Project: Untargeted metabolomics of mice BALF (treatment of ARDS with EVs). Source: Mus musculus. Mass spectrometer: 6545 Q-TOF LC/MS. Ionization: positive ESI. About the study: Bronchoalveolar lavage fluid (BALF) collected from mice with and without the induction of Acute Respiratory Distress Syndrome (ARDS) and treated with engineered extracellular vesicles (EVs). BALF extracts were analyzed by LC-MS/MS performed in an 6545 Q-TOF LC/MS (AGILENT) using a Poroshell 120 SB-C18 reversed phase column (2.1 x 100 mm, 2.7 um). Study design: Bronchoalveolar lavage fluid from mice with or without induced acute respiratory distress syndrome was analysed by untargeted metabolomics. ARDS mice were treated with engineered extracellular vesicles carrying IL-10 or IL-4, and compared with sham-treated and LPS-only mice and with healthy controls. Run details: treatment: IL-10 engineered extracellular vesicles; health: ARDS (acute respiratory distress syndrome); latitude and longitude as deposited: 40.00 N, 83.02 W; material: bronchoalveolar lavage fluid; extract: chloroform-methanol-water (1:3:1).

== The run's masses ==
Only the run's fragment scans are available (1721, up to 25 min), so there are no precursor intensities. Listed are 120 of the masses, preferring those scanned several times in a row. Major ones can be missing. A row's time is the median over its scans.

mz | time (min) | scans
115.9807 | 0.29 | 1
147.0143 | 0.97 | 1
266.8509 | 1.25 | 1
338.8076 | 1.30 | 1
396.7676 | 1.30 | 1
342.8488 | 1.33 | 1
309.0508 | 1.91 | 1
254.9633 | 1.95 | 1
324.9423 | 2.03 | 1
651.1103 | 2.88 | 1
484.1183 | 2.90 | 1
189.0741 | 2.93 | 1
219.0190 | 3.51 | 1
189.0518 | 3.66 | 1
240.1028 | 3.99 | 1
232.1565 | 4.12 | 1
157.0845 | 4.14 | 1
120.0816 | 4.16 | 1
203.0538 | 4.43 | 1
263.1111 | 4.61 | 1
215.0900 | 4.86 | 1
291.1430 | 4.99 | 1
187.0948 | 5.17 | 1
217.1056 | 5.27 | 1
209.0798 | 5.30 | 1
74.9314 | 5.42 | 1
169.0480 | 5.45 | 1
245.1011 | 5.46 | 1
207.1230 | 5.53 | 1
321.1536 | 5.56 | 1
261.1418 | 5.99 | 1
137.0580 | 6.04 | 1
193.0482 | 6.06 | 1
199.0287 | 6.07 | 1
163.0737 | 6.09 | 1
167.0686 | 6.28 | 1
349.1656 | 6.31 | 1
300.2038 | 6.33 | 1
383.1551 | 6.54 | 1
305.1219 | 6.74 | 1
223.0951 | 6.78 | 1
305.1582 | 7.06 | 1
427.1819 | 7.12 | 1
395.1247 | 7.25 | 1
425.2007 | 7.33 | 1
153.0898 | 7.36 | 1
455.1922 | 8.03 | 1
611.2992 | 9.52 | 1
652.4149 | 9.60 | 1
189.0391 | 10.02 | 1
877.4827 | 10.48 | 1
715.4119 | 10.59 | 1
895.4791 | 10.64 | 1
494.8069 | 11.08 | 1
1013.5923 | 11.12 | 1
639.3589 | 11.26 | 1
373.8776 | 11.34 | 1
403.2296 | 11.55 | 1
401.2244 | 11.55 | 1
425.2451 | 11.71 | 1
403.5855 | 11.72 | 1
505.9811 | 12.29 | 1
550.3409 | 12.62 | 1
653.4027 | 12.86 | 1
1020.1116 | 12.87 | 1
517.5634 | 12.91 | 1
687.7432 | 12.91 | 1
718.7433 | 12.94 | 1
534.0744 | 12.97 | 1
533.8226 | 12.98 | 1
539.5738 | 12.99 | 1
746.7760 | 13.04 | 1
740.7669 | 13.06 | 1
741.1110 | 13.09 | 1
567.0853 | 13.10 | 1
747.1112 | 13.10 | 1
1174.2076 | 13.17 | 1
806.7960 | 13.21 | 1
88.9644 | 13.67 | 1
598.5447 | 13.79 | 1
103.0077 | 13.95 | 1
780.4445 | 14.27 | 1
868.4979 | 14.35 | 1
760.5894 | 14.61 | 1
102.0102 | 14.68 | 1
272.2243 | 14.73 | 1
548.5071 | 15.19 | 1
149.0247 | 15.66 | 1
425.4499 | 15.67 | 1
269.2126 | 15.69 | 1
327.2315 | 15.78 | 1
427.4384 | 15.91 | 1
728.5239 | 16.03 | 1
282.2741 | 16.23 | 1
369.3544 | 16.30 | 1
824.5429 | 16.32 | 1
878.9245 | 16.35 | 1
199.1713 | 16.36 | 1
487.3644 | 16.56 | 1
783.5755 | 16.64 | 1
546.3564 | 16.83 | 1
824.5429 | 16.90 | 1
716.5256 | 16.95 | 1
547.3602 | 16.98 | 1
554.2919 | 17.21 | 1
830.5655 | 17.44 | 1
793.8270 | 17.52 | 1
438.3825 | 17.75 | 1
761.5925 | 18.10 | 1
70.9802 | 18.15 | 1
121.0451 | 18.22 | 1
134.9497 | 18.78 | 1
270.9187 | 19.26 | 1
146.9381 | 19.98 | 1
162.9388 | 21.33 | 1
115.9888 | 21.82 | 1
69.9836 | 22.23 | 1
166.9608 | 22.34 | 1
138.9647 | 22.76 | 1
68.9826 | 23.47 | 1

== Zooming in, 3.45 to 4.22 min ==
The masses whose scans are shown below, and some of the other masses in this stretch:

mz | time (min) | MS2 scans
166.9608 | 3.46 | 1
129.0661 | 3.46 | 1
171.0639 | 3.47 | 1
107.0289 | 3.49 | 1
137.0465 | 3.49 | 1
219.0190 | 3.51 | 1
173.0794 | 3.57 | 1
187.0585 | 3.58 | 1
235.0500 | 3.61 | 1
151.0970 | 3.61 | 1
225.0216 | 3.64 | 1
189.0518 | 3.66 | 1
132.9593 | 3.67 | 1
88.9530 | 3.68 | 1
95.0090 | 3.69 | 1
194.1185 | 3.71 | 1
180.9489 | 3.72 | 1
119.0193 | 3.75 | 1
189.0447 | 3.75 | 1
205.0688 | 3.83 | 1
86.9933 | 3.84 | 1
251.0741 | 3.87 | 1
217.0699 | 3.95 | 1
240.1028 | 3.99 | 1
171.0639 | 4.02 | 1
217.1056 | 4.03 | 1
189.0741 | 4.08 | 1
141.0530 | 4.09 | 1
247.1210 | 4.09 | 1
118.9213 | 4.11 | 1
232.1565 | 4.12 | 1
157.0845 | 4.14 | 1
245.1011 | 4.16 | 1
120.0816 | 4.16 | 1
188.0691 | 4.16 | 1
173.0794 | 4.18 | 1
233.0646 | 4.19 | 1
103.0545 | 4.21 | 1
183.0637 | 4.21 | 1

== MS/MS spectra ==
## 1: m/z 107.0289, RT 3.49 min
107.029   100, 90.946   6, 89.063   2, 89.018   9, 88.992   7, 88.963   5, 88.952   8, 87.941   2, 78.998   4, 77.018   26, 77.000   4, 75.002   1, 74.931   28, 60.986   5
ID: Neutral losses: H2O to 89.018, C2H4 to 78.998, CH2O to 77.018, C2H6O to 60.986.

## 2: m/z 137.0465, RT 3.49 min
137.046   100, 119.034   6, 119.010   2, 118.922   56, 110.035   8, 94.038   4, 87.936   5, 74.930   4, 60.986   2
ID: Best ion formula, uncertain: C5H5N4O+. The call may need more than this one scan.

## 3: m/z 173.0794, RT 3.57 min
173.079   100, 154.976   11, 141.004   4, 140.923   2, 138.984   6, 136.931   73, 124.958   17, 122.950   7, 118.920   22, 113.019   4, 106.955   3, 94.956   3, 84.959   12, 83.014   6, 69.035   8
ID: Reads as inorganic or metal-containing ion. This scan alone may not settle the call. Confidence 0.78.

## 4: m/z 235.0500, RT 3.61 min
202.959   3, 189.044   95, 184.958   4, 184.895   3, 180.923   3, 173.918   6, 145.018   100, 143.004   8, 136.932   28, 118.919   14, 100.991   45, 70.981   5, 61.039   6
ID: Likely calcium adduct ion: CaC7H15O6+. Confidence 0.58.

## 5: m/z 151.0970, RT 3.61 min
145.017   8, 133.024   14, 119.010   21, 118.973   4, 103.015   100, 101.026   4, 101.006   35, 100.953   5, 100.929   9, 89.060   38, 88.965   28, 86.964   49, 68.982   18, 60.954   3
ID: Ion formula C6H15O4+; adduct and structure open. This scan alone may not settle the call. Much of the strong signal is not assigned to this ion.

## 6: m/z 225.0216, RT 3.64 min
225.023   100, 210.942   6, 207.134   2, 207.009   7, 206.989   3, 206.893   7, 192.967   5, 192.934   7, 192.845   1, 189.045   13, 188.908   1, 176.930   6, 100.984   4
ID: Reads as inorganic or metal-containing ion. Confidence 0.65.

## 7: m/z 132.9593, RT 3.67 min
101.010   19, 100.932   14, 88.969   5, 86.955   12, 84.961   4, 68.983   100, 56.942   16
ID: Reads as inorganic or metal-containing ion. Confidence 0.80.

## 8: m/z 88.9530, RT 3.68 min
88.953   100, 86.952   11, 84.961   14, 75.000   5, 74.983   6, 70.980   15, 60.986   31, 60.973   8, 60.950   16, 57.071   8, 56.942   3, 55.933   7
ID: Reads as inorganic or metal-containing ion. Confidence 0.80.

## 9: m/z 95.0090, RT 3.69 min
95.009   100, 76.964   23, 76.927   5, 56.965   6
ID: Reads as inorganic or metal-containing ion. Confidence 0.65.

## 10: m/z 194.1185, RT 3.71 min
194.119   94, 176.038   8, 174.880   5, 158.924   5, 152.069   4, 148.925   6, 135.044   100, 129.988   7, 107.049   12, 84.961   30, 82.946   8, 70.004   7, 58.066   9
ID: Ion formula C11H16NO2+; adduct and structure open. This scan alone may not settle the call. Confidence 0.96.
Peak formulas, by exact mass:
- m/z 58.066 C3H8N+
- m/z 135.044 C8H7O2+
- m/z 194.119 C11H16NO2+ (precursor)

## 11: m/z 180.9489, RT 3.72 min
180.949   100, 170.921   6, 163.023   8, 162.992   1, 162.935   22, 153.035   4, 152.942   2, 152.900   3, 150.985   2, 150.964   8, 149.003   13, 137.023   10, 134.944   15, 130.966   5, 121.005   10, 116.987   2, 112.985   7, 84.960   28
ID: Reads as inorganic or metal-containing ion. Confidence 0.80.

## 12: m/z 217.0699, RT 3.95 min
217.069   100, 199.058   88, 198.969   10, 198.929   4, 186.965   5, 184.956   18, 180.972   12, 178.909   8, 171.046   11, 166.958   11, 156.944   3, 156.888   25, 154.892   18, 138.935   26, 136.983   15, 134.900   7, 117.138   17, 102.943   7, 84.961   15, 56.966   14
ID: Neutral losses: H2O to 199.058. Formula candidates: C13H13OS+, score 0.09.

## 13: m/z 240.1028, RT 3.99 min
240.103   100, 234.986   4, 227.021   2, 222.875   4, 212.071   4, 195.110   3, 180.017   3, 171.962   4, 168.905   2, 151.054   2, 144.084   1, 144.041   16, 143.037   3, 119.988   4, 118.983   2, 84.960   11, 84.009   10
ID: Neutral losses: C2H4 to 212.071.

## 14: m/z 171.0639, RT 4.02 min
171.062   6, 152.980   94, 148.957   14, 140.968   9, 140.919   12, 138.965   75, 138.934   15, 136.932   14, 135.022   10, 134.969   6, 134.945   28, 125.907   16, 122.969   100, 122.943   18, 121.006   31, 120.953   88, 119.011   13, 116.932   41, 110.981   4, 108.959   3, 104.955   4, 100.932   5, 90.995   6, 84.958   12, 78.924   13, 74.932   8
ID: Reads as inorganic or metal-containing ion. Confidence 0.80.

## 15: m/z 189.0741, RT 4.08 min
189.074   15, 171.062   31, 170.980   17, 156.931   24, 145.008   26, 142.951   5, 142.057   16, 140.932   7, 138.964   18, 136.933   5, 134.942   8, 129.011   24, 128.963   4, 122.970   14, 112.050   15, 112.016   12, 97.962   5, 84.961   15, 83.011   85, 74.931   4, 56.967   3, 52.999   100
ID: Neutral losses: H2O to 171.062.

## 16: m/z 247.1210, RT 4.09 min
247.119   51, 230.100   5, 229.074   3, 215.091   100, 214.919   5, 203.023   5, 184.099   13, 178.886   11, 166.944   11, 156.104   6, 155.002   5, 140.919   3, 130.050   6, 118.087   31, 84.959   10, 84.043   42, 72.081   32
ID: Unknown.

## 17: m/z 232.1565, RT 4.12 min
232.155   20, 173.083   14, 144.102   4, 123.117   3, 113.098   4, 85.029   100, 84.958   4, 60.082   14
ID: Ion formula C11H22NO4+; adduct and structure open. Confidence 1.00.
Peak formulas, by exact mass:
- m/z 60.082 C3H10N+
- m/z 85.029 C4H5O2+
- m/z 232.155 C11H22NO4+ (precursor)

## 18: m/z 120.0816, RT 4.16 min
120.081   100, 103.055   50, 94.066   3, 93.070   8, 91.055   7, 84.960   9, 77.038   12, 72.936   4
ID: Ion formula C8H10N+; adduct and structure open. Confidence 1.00.
Peak formulas, by exact mass:
- m/z 77.038 C6H5+
- m/z 91.055 C7H7+
- m/z 93.070 C7H9+
- m/z 94.066 C6H8N+
- m/z 103.055 C8H7+
- m/z 120.081 C8H10N+ (precursor)

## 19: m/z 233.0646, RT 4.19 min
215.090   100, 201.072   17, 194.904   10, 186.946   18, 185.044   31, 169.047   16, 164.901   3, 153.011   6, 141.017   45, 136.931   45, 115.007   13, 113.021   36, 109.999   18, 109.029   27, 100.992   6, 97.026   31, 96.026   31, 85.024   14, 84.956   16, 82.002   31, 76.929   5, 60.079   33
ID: Neutral losses: CH2O2 + H2O to 169.047.

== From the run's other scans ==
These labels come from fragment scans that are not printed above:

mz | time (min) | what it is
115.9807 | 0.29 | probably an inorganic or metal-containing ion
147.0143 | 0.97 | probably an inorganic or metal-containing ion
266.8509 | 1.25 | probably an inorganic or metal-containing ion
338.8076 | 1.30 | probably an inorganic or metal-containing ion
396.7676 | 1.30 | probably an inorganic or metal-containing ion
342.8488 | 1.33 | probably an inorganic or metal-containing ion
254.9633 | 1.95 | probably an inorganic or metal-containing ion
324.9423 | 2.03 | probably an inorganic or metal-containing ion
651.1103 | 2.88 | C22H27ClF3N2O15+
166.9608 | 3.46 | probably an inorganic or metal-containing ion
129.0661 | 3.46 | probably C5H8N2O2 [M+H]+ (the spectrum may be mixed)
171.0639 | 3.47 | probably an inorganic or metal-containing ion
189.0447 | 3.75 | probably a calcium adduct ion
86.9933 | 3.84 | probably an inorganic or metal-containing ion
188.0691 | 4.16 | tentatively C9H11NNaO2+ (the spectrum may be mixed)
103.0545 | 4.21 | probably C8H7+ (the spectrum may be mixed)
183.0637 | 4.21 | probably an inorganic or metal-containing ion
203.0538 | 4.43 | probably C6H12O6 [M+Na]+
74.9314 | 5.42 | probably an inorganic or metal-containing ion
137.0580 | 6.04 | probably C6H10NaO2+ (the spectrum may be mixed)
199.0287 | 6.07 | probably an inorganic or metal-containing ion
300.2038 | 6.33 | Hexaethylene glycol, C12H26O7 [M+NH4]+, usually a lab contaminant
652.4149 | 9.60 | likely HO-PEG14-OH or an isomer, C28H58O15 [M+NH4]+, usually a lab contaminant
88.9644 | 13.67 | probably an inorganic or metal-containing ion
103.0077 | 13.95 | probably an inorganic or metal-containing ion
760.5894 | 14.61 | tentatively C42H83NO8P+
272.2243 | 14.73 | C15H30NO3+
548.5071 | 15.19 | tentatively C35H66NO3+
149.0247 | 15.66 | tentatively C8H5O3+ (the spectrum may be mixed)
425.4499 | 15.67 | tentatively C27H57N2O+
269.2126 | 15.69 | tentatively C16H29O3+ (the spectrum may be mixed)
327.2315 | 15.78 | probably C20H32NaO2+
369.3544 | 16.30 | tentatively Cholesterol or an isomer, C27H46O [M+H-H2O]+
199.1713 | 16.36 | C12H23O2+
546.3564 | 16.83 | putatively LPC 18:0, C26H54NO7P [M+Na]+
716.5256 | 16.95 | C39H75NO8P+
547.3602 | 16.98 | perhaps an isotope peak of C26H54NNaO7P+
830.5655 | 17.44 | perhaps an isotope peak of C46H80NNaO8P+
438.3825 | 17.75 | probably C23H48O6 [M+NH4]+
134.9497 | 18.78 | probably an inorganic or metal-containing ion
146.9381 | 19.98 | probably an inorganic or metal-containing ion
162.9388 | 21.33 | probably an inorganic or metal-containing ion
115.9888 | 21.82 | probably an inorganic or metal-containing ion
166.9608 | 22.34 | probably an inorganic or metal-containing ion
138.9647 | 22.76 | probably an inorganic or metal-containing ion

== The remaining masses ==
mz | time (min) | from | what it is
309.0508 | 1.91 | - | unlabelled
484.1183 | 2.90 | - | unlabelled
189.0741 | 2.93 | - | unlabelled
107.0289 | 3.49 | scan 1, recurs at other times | unlabelled (perhaps background, or a peak's tail)
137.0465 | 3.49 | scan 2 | tentatively C5H5N4O+
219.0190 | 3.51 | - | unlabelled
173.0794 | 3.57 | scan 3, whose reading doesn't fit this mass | unlabelled
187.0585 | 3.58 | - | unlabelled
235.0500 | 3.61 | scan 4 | probably a calcium adduct ion
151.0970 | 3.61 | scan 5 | probably C6H15O4+ (the spectrum may be mixed)
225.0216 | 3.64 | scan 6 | probably an inorganic or metal-containing ion
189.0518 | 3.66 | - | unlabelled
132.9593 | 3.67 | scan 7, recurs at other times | probably an inorganic or metal-containing ion (perhaps background, or a peak's tail)
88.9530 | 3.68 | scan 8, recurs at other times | probably an inorganic or metal-containing ion (perhaps background, or a peak's tail)
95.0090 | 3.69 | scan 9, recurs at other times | probably an inorganic or metal-containing ion (perhaps background, or a peak's tail)
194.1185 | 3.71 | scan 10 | probably C11H16NO2+
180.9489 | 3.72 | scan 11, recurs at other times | probably an inorganic or metal-containing ion (perhaps background, or a peak's tail)
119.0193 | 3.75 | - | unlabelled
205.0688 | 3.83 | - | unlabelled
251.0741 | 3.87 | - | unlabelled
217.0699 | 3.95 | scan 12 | unlabelled
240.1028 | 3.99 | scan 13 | unlabelled
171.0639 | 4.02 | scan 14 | probably an inorganic or metal-containing ion
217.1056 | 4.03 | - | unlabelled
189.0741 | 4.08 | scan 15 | unlabelled
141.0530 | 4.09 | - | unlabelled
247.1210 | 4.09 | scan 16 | unlabelled
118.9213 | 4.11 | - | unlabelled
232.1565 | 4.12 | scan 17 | C11H22NO4+
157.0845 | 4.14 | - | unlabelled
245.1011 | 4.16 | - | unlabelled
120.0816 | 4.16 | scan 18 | C8H10N+
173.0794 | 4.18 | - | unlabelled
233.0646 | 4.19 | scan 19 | unlabelled
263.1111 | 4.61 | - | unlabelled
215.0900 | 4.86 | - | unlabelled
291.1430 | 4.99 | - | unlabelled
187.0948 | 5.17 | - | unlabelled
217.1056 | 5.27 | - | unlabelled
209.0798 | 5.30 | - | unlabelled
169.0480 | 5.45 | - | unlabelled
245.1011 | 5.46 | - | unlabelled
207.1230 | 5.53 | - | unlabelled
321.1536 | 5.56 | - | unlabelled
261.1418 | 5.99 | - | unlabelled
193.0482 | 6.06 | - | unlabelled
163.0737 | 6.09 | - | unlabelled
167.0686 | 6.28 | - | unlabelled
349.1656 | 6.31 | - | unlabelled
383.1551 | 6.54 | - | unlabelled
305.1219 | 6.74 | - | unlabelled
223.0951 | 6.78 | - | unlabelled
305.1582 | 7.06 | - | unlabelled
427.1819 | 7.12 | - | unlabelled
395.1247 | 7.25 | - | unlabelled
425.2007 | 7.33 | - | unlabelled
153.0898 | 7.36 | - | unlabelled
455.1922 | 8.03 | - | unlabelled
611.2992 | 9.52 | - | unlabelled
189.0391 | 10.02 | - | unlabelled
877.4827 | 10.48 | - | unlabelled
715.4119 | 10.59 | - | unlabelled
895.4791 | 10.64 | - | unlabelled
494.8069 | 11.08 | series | probably an ethoxylated polymer, in a series 44.026 Da apart in neutral mass
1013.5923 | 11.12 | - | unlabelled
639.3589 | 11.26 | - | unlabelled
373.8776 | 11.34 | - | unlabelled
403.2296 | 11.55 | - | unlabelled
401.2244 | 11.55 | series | probably an ethoxylated polymer, in a series 44.026 Da apart in neutral mass
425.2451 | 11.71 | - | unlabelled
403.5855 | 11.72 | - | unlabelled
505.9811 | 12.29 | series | probably an ethoxylated polymer, in a series 44.026 Da apart in neutral mass
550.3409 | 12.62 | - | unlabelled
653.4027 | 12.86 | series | probably an ethoxylated polymer, in a series 44.026 Da apart in neutral mass
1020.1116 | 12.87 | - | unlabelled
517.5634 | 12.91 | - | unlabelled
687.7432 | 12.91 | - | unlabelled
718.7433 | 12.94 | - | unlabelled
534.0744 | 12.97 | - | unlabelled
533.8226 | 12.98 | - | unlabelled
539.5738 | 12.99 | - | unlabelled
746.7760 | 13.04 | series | probably an ethoxylated polymer, in a series 44.026 Da apart in neutral mass
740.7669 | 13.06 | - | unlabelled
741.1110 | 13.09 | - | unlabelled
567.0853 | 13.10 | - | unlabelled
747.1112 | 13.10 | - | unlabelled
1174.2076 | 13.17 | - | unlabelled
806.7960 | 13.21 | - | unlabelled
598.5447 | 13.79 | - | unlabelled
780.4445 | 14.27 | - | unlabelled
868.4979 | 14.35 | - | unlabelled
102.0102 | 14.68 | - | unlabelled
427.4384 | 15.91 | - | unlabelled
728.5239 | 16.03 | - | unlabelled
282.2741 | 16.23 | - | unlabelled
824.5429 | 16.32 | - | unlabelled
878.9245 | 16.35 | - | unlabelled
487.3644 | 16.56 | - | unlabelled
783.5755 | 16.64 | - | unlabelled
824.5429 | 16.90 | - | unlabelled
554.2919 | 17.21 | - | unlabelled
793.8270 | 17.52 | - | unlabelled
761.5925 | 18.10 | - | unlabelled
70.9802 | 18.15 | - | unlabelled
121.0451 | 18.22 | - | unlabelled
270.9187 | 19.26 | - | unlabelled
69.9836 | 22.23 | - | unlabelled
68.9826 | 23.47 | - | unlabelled